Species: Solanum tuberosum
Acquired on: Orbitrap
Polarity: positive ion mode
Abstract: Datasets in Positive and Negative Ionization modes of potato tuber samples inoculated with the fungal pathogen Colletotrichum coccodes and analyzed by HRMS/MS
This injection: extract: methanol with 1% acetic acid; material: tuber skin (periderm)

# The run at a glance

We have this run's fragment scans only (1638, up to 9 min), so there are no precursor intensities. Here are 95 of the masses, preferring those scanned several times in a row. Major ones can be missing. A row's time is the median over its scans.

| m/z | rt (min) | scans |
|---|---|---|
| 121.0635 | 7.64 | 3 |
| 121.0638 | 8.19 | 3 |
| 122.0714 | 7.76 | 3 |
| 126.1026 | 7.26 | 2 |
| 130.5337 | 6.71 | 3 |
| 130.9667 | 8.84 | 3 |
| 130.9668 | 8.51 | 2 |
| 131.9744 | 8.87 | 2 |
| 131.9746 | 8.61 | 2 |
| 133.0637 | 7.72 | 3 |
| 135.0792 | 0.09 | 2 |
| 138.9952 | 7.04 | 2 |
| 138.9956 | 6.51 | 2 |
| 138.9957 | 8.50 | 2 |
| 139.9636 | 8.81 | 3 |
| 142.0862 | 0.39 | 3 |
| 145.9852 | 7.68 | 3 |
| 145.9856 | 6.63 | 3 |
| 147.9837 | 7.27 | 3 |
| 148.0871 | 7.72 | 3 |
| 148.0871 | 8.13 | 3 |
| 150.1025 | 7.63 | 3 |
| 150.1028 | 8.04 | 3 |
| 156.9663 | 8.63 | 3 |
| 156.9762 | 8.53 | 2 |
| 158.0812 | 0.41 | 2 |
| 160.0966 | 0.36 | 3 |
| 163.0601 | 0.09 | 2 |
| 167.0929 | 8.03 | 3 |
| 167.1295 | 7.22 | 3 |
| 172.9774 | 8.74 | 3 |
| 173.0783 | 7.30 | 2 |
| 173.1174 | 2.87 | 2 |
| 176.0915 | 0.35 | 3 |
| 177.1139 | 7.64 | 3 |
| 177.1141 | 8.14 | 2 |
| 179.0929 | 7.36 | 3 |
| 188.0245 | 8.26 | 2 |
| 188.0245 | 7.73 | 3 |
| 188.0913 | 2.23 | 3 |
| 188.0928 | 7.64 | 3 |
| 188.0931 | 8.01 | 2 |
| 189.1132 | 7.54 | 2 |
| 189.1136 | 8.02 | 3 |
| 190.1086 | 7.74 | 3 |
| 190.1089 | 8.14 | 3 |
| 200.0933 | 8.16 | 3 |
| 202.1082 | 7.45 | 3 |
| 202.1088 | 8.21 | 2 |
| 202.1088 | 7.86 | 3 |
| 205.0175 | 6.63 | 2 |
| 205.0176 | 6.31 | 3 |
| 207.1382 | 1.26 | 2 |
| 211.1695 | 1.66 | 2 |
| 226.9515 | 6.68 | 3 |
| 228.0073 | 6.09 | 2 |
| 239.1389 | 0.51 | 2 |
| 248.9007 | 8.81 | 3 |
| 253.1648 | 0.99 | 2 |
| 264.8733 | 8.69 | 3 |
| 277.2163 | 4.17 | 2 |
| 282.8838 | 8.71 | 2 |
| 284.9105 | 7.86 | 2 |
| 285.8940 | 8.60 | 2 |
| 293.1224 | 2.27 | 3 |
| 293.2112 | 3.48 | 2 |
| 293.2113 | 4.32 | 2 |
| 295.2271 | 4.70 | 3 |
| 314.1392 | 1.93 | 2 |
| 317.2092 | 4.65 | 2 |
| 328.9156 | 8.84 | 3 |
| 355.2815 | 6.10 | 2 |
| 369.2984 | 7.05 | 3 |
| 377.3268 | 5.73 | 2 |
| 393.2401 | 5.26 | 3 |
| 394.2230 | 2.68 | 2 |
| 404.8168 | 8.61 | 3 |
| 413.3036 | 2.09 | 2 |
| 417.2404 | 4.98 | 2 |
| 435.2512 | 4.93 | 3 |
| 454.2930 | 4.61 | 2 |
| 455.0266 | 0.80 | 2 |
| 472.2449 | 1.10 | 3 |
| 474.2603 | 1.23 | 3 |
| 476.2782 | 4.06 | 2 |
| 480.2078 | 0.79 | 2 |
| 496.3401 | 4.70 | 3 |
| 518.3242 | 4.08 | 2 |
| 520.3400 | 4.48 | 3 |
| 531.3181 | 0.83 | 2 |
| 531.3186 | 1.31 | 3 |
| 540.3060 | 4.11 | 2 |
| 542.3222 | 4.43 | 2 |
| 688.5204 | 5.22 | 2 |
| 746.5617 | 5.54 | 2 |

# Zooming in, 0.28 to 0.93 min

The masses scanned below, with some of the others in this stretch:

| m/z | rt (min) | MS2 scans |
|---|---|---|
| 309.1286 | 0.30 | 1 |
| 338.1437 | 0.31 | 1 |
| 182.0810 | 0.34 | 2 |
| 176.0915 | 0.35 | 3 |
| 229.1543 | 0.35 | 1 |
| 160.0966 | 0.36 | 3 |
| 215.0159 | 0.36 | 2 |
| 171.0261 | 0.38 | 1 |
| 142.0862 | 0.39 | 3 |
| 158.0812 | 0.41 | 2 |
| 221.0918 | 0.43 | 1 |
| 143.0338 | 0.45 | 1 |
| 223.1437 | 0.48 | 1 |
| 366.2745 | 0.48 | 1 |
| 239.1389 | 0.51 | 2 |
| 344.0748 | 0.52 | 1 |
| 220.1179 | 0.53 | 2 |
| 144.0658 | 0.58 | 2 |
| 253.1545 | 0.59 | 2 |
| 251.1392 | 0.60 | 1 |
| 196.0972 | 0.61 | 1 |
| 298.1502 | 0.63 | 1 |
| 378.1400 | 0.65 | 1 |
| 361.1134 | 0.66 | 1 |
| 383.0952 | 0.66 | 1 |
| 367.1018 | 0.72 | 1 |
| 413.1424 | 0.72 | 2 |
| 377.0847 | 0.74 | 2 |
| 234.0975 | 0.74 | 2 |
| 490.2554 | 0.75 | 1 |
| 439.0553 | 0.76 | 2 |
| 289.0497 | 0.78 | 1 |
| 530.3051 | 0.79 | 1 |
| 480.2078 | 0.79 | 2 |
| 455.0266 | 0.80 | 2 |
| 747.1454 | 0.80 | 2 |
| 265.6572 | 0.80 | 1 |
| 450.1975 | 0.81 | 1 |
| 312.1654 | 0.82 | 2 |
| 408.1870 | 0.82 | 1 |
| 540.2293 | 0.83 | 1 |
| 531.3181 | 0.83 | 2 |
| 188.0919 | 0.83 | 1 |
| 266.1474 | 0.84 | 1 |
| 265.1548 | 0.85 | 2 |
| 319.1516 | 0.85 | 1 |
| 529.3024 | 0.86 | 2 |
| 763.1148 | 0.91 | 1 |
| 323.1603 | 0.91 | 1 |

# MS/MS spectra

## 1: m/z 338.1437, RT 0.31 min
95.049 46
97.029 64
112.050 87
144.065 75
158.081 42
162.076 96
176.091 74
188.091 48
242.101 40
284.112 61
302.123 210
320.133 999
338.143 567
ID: C13H24NO9+; most likely C13H23NO9 as [M+H]+. No structure assigned. Class: Organooxygen compounds.
Structure candidates for C13H23NO9 [M+H]+, most likely first:
  O=CC(NC1C=C(CO)C(O)C(O)C1O)C(O)C(O)C(O)CO 9%
  OCC1=CC(NC2C(O)C(O)COC2(O)CO)C(O)C(O)C1O 4%
  OCC1=CC(NC2OC(CO)C(O)C(O)C2O)C(O)C(O)C1O (in silico) 4%
  OCC1=CC(NCC2OC(O)C(O)C(O)C2O)C(O)C(O)C1O (in silico) 3%
  other 80%
Peak assignments:
  m/z 95.049 C6H7O+
  m/z 97.029 C5H5O2+
  m/z 144.065 C6H10NO3+ (C7H14O6 lost)
  m/z 158.081 C7H12NO3+ (C6H12O6 lost)
  m/z 162.076 C6H12NO4+ (C7H12O5 lost)
  m/z 176.091 C7H14NO4+ (C6H10O5 lost)
  m/z 188.091 C8H14NO4+ (C5H10O5 lost)
  m/z 284.112 C13H18NO6+ (3 H2O lost)
  m/z 302.123 C13H20NO7+ (2 H2O lost)
  m/z 320.133 C13H22NO8+ (H2O lost)
  m/z 338.143 C13H24NO9+ (precursor)

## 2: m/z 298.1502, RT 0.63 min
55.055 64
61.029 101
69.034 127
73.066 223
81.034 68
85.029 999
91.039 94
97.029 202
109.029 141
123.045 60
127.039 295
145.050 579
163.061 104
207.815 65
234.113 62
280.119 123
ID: C11H24NO8+; most likely C11H20O8 as [M+NH4]+. No structure assigned. Class: Fatty Acyls.
Peak assignments:
  m/z 55.055 C4H7+
  m/z 61.029 C2H5O2+
  m/z 69.034 C4H5O+
  m/z 73.066 C4H9O+
  m/z 81.034 C5H5O+
  m/z 85.029 C4H5O2+
  m/z 91.039 C3H7O3+
  m/z 97.029 C5H5O2+
  m/z 109.029 C6H5O2+
  m/z 123.045 C7H7O2+
  m/z 127.039 C6H7O3+
  m/z 145.050 C6H9O4+
  m/z 163.061 C6H11O5+ (C5H13NO3 lost)

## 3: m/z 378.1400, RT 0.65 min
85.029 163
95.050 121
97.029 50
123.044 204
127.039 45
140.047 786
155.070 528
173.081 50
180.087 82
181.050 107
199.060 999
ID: Glucosyringic acid, COc1cc(C(=O)O)cc(OC)c1OC1OC(CO)C(O)C(O)C1O or a close isomer (C15H20O10, [M+NH4]+). Class: Tannins.
Structure candidates for C15H20O10 [M+NH4]+, most likely first:
  Glucosyringic acid, COc1cc(C(=O)O)cc(OC)c1OC1OC(CO)C(O)C(O)C1O 40%
  Benzoic acid + 1O, 2MeO, O-Hex, COc1cc(C(=O)OC2OC(CO)C(O)C(O)C2O)cc(OC)c1O 12%
  other 48%
Peak assignments:
  m/z 85.029 C4H5O2+
  m/z 95.050 C6H7O+
  m/z 97.029 C5H5O2+
  m/z 123.044 C7H7O2+
  m/z 127.039 C6H7O3+
  m/z 140.047 C7H8O3+•
  m/z 155.070 C8H11O3+
  m/z 173.081 C8H13O4+
  m/z 180.087 C6H14NO5+ (C9H10O5 lost)
  m/z 181.050 C9H9O4+ (C6H15NO6 lost)
  m/z 199.060 C9H11O5+ (C6H13NO5 lost)

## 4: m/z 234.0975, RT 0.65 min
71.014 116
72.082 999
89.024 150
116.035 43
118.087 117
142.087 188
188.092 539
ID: C9H16NO6+; most likely C9H15NO6 as [M+H]+. No structure assigned. Class: Carboxylic acids and derivatives.
Structure candidates for C9H15NO6 [M+H]+, most likely first:
  CC(C)C(NC(=O)CC(O)C(=O)O)C(=O)O 45%
  CC(C)C(NC(=O)C(O)CC(=O)O)C(=O)O 26%
  other 29%
Peak assignments:
  m/z 71.014 C3H3O2+ (C6H13NO4 lost)
  m/z 72.082 C4H10N+ (C5H6O6 lost)
  m/z 89.024 C3H5O3+ (C6H11NO3 lost)
  m/z 116.035 C4H6NO3+ (C5H10O3 lost)
  m/z 118.087 C5H12NO2+ (C4H4O4 lost)
  m/z 142.087 C7H12NO2+ (C2H4O4 lost)
  m/z 188.092 C8H14NO4+ (CH2O2 lost)

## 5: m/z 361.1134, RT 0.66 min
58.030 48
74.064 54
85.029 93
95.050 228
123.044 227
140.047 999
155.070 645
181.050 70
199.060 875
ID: Appears at about the same time as scan 3, and together they fit one molecule, C15H20O10, as [M+NH4]+ there and [M+H]+ here. So this ion is probably C15H21O10+.
Structure candidates for C15H20O10 [M+H]+, most likely first:
  Benzoic acid + 1O, 2MeO, O-Hex, COc1cc(C(=O)OC2OC(CO)C(O)C(O)C2O)cc(OC)c1O 29%
  Glucosyringic acid, COc1cc(C(=O)O)cc(OC)c1OC1OC(CO)C(O)C(O)C1O 13%
  other 58%
Peak assignments:
  m/z 85.029 C4H5O2+
  m/z 95.050 C6H7O+
  m/z 123.044 C7H7O2+
  m/z 140.047 C7H8O3+•
  m/z 155.070 C8H11O3+
  m/z 181.050 C9H9O4+ (C6H12O6 lost)
  m/z 199.060 C9H11O5+ (C6H10O5 lost)

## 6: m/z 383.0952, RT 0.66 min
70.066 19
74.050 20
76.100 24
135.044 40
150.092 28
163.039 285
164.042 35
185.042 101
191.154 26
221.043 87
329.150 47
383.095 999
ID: Elutes with scan 3, and the two masses fit one molecule, C15H20O10, as [M+NH4]+ there and [M+Na]+ here. Without that clue: [M+Na]+ of C15H20O10; probably COc1cc(C(=O)OC2OC(CO)C(O)C(O)C2O)cc(O)c1OC or a near isomer.
Peak assignments:
  m/z 135.044 C8H7O2+
  m/z 163.039 C9H7O3+
  m/z 185.042 C6H10NaO5+ (C9H10O5 lost)
  m/z 221.043 C9H10NaO5+ (C6H10O5 lost)
  m/z 383.095 C15H20NaO10+ (precursor)

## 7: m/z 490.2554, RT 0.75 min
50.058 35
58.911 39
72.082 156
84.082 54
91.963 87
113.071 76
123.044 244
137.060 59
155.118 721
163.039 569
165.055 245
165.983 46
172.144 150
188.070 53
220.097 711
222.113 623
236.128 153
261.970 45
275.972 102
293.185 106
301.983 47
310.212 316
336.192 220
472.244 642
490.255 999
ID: C25H36N3O7+; most likely C25H35N3O7 as [M+H]+. No structure assigned. Class: Phenols.
Structure candidates for C25H35N3O7 [M+H]+, most likely first:
  O=C(CCc1ccc(O)c(O)c1)NCCCCNCCCNC(=O)CC(O)c1ccc(O)c(O)c1 (in silico) 14%
  O=C(CCc1ccc(O)c(O)c1)NCCCNCCCCNC(=O)CC(O)c1ccc(O)c(O)c1 (in silico) 3%
  other 83%
Peak assignments:
  m/z 72.082 C4H10N+
  m/z 84.082 C5H10N+
  m/z 113.071 C5H9N2O+
  m/z 123.044 C7H7O2+
  m/z 137.060 C8H9O2+
  m/z 155.118 C8H15N2O+
  m/z 163.039 C9H7O3+
  m/z 165.055 C9H9O3+
  m/z 172.144 C8H18N3O+
  m/z 188.070 C11H10NO2+
  m/z 220.097 C12H14NO3+
  m/z 222.113 C12H16NO3+
  m/z 236.128 C13H18NO3+
  m/z 293.185 C16H25N2O3+ (C9H11NO4 lost)
  m/z 310.212 C16H28N3O3+ (C9H8O4 lost)
  m/z 336.192 C17H26N3O4+ (C8H10O3 lost)
  m/z 472.244 C25H34N3O6+ (H2O lost)
  m/z 490.255 C25H36N3O7+ (precursor)

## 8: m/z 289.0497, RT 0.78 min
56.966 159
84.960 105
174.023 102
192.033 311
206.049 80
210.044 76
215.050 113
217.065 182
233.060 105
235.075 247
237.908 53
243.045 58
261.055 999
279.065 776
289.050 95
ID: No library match. No formula scored well. Mass differences fit CO to 261.055, C2H2O3 to 215.050.

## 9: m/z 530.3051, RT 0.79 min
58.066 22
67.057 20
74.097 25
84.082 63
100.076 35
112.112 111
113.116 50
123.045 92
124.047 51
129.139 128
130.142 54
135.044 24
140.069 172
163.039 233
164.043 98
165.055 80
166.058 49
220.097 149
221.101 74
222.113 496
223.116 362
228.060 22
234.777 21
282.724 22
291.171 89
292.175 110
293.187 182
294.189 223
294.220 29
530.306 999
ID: C28H41N4O6+; most likely C28H40N4O6 as [M+H]+. No structure assigned. Class: Phenols. What was isolated is the M+1 isotope of that ion.

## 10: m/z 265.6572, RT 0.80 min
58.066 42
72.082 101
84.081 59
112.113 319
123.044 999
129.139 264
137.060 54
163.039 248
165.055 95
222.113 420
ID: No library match. No formula scored well.

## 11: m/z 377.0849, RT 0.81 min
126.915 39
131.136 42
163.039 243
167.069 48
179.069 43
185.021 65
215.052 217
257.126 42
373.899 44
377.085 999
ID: Tentatively Chlorogenic Acid, O=C(C=Cc1ccc(O)c(O)c1)OC1CC(O)(C(=O)O)CC(O)C1O or a related isomer (C16H18O9, [M+Na]+).
Structure candidates for C16H18O9 [M+Na]+, most likely first:
  Chlorogenic Acid, O=C(C=Cc1ccc(O)c(O)c1)OC1CC(O)(C(=O)O)CC(O)C1O 29%
  O=C(C=Cc1ccc(O)c(O)c1)OC1CC(O)CC(O)(C(=O)O)C1O 5%
  O=COC1(O)CC(O)C(O)C(OC(=O)C=Cc2ccc(O)c(O)c2)C1 3%
  other 63%
Peak assignments:
  m/z 163.039 C9H7O3+
  m/z 185.021 C9H6NaO3+ (C7H12O6 lost)
  m/z 215.052 C7H12NaO6+ (C9H6O3 lost)
  m/z 377.085 C16H18NaO9+ (precursor)

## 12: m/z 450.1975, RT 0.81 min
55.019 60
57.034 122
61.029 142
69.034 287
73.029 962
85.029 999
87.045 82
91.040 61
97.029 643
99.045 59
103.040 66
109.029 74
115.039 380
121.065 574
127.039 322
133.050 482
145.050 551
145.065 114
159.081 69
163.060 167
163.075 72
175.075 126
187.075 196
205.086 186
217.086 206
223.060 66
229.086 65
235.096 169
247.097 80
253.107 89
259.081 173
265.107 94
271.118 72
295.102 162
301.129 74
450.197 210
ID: Tentatively OCC1OC(OCCc2ccc(O)cc2)C(OC2OCC(O)C(O)C2O)C(O)C1O or a related isomer (C19H28O11, [M+NH4]+). Class: Organooxygen compounds.
Structure candidates for C19H28O11 [M+NH4]+, most likely first:
  OCC1OC(OCCc2ccc(O)cc2)C(OC2OCC(O)C(O)C2O)C(O)C1O 29%
  OCCc1ccc(OC2OC(COC3OCC(O)C(O)C3O)C(O)C(O)C2O)cc1 9%
  Oc1ccc(CCOC2OC(COC3OCC(O)C(O)C3O)C(O)C(O)C2O)cc1 8%
  Darendoside A, OCC1OC(OCCc2ccc(O)cc2)C(OC2OCC(O)(CO)C2O)C(O)C1O 3%
  other 51%
Peak assignments:
  m/z 55.019 C3H3O+
  m/z 57.034 C3H5O+
  m/z 61.029 C2H5O2+
  m/z 69.034 C4H5O+
  m/z 73.029 C3H5O2+
  m/z 85.029 C4H5O2+
  m/z 87.045 C4H7O2+
  m/z 91.040 C3H7O3+
  m/z 97.029 C5H5O2+
  m/z 99.045 C5H7O2+
  m/z 103.040 C4H7O3+
  m/z 109.029 C6H5O2+
  m/z 115.039 C5H7O3+
  m/z 121.065 C8H9O+
  m/z 127.039 C6H7O3+
  m/z 133.050 C5H9O4+
  m/z 145.050 C6H9O4+
  m/z 145.065 C10H9O+
  m/z 159.081 C11H11O+
  m/z 163.060 C6H11O5+
  m/z 163.075 C10H11O2+
  m/z 175.075 C11H11O2+
  m/z 187.075 C12H11O2+
  m/z 205.086 C12H13O3+
  m/z 217.086 C13H13O3+
  m/z 223.060 C11H11O5+
  m/z 229.086 C14H13O3+
  m/z 235.096 C13H15O4+
  m/z 247.097 C14H15O4+
  m/z 253.107 C13H17O5+ (C6H15NO6 lost)
  m/z 259.081 C11H15O7+ (C8H17NO4 lost)
  m/z 271.118 C13H19O6+ (C6H13NO5 lost)
  m/z 295.102 C11H19O9+ (C8H13NO2 lost)
  m/z 301.129 C14H21O7+ (C5H11NO4 lost)
  m/z 450.197 C19H32NO11+ (precursor)

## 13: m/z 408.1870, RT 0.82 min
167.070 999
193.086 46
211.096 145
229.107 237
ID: Tentatively COc1cc(CC(O)CO)cc(OC)c1OC1OC(CO)C(O)C(O)C1O or a related isomer (C17H26O10, [M+NH4]+).
Peak assignments:
  m/z 167.070 C9H11O3+
  m/z 193.086 C11H13O3+
  m/z 211.096 C11H15O4+ (C6H15NO6 lost)
  m/z 229.107 C11H17O5+ (C6H13NO5 lost)

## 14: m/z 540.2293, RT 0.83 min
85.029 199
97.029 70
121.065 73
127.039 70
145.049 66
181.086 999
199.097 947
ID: Level 3: related to the [M+NH4]+ ion of jasminoside R, CC1=C(C(=O)OC2OC(COC3OC(CO)C(O)C(O)C3O)C(O)C(O)C2O)C(C)(C)CC=C1, with +O2 (+31.9898 Da). 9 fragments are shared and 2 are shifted. Likely C22H34O14, observed as [M+NH4]+. The link is tentative.
Peak assignments:
  m/z 85.029 C4H5O2+
  m/z 97.029 C5H5O2+
  m/z 121.065 C8H9O+
  m/z 127.039 C6H7O3+
  m/z 145.049 C6H9O4+
  m/z 181.086 C10H13O3+
  m/z 199.097 C10H15O4+

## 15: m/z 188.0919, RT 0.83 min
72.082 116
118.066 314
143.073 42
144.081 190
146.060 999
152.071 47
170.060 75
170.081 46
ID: Ion formula probably C8H14NO4+. This scan alone may not settle the call. Some main peaks are unassigned, so the spectrum may be mixed.

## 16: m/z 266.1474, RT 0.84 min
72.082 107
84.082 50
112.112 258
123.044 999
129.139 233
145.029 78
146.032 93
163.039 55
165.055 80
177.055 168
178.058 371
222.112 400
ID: Ion formula C15H21O4+; adduct and structure open. What was isolated is the M+1 isotope of that ion.

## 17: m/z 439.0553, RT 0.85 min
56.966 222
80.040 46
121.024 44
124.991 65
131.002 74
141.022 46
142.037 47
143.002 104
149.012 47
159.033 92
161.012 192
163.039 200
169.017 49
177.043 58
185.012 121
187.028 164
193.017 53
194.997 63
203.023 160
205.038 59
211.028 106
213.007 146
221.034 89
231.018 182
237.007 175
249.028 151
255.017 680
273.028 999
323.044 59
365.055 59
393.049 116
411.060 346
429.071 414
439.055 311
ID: Likely metal adduct ion.

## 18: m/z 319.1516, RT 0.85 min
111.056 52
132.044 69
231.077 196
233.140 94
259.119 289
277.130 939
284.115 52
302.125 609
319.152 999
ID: Ion formula probably C14H19N6O3+.
Peak assignments:
  m/z 111.056 C5H7N2O+
  m/z 132.044 C8H6NO+ (C6H13N5O2 lost)
  m/z 231.077 C12H11N2O3+ (C2H8N4 lost)
  m/z 233.140 C12H17N4O+ (C2H2N2O2 lost)
  m/z 259.119 C13H15N4O2+ (CH4N2O lost)
  m/z 277.130 C13H17N4O3+ (CH2N2 lost)
  m/z 284.115 C14H14N5O2+ (H2O + NH3 lost)
  m/z 302.125 C14H16N5O3+ (NH3 lost)
  m/z 319.152 C14H19N6O3+ (precursor)

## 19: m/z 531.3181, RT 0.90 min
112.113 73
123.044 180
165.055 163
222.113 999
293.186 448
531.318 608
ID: Likely Kukoamine A, O=C(CCc1ccc(O)c(O)c1)NCCCNCCCCNCCCNC(=O)CCc1ccc(O)c(O)c1 (C28H42N4O6, [M+H]+). Class: Phenols.
Structure candidates for C28H42N4O6 [M+H]+, most likely first:
  Kukoamine A, O=C(CCc1ccc(O)c(O)c1)NCCCNCCCCNCCCNC(=O)CCc1ccc(O)c(O)c1 82%
  Kukoamine B, NCCCN(CCCCNCCCNC(=O)CCc1ccc(O)c(O)c1)C(=O)CCc1ccc(O)c(O)c1 14%
  other 4%
Peak assignments:
  m/z 112.113 C7H14N+
  m/z 123.044 C7H7O2+ from *Cc1ccc(O)c(O)c1
  m/z 165.055 C9H9O3+ from *C(=O)CCc1ccc(O)c(O)c1
  m/z 222.113 C12H16NO3+ from *CCCNC(=O)CCc1ccc(O)c(O)c1
  m/z 293.186 C16H25N2O3+ from *CCCCNCCCNC(=O)CCc1ccc(O)c(O)c1
  m/z 531.318 C28H43N4O6+ (precursor)

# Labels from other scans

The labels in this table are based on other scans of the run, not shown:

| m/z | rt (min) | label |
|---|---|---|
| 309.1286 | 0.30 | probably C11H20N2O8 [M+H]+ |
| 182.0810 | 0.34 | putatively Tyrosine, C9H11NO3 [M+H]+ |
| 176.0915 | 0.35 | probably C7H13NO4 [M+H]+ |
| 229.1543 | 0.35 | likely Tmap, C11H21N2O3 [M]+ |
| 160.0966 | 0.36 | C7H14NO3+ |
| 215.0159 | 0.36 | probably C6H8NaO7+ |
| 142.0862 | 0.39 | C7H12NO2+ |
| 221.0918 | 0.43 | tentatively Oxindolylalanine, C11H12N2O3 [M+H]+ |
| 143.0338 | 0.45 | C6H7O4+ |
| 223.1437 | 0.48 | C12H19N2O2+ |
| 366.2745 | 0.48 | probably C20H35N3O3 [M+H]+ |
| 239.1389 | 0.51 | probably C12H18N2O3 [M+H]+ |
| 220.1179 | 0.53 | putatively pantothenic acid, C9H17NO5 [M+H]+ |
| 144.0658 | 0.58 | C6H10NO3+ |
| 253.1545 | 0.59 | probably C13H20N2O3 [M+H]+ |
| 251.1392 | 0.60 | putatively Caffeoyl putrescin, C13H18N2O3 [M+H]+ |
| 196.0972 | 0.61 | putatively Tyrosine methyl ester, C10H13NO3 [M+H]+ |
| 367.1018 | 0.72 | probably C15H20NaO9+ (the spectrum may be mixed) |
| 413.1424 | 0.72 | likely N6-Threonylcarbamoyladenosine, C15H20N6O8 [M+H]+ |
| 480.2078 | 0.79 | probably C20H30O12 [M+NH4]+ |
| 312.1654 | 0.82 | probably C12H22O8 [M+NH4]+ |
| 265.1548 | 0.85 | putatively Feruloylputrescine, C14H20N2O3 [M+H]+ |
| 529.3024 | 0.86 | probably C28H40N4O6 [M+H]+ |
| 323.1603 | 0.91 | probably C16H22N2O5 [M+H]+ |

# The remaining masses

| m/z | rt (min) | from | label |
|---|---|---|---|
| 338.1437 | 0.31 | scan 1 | probably C13H23NO9 [M+H]+ |
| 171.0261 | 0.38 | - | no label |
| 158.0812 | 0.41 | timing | probably [M+H-H2O]+ of the molecule that gives 176.0915 (C7H13NO4) |
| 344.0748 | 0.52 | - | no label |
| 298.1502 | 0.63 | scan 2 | probably C11H20O8 [M+NH4]+ |
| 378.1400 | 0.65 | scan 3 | Glucosyringic acid or an isomer, C15H20O10 [M+NH4]+ |
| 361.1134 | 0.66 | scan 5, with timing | probably [M+H]+ of the molecule that gives 378.1400 (Glucosyringic acid or an isomer) |
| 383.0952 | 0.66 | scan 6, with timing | likely COc1cc(C(=O)OC2OC(CO)C(O)C(O)C2O)cc(O)c1OC or an isomer, C15H20O10 [M+Na]+, though it may just be [M+Na]+ of the molecule that gives 378.1400 (Glucosyringic acid or an isomer) |
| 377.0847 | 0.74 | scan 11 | tentatively Chlorogenic Acid or an isomer, C16H18O9 [M+Na]+ |
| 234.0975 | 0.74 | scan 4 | probably C9H15NO6 [M+H]+ |
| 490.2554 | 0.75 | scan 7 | probably C25H35N3O7 [M+H]+ |
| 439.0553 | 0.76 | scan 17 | probably a metal adduct ion |
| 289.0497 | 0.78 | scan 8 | no label |
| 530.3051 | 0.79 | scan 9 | perhaps an isotope peak of C28H41N4O6+ |
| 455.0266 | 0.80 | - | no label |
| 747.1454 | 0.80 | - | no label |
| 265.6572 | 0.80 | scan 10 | no label |
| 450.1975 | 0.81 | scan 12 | tentatively OCC1OC(OCCc2ccc(O)cc2)C(OC2OCC(O)C(O)C2O)C(O)C1O or an isomer, C19H28O11 [M+NH4]+ |
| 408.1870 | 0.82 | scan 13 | tentatively COc1cc(CC(O)CO)cc(OC)c1OC1OC(CO)C(O)C(O)C1O or an isomer, C17H26O10 [M+NH4]+ |
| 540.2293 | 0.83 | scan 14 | probably C22H34O14 [M+NH4]+ |
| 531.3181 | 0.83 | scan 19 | likely Kukoamine A, C28H42N4O6 [M+H]+ |
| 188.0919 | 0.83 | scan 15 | tentatively C8H14NO4+ (the spectrum may be mixed) |
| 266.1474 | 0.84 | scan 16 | perhaps an isotope peak of C15H21O4+ |
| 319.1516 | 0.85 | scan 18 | tentatively C14H19N6O3+ |
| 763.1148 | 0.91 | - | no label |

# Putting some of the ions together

- At 0.35 min, 2 masses probably come from one molecule, C7H13NO4: 176.0915 [M+H]+ and 158.0812 [M+H-H2O]+.
- At 0.65 min, 2 masses probably come from one molecule, Glucosyringic acid or an isomer (C15H20O10): 378.1400 [M+NH4]+ and 361.1134 [M+H]+.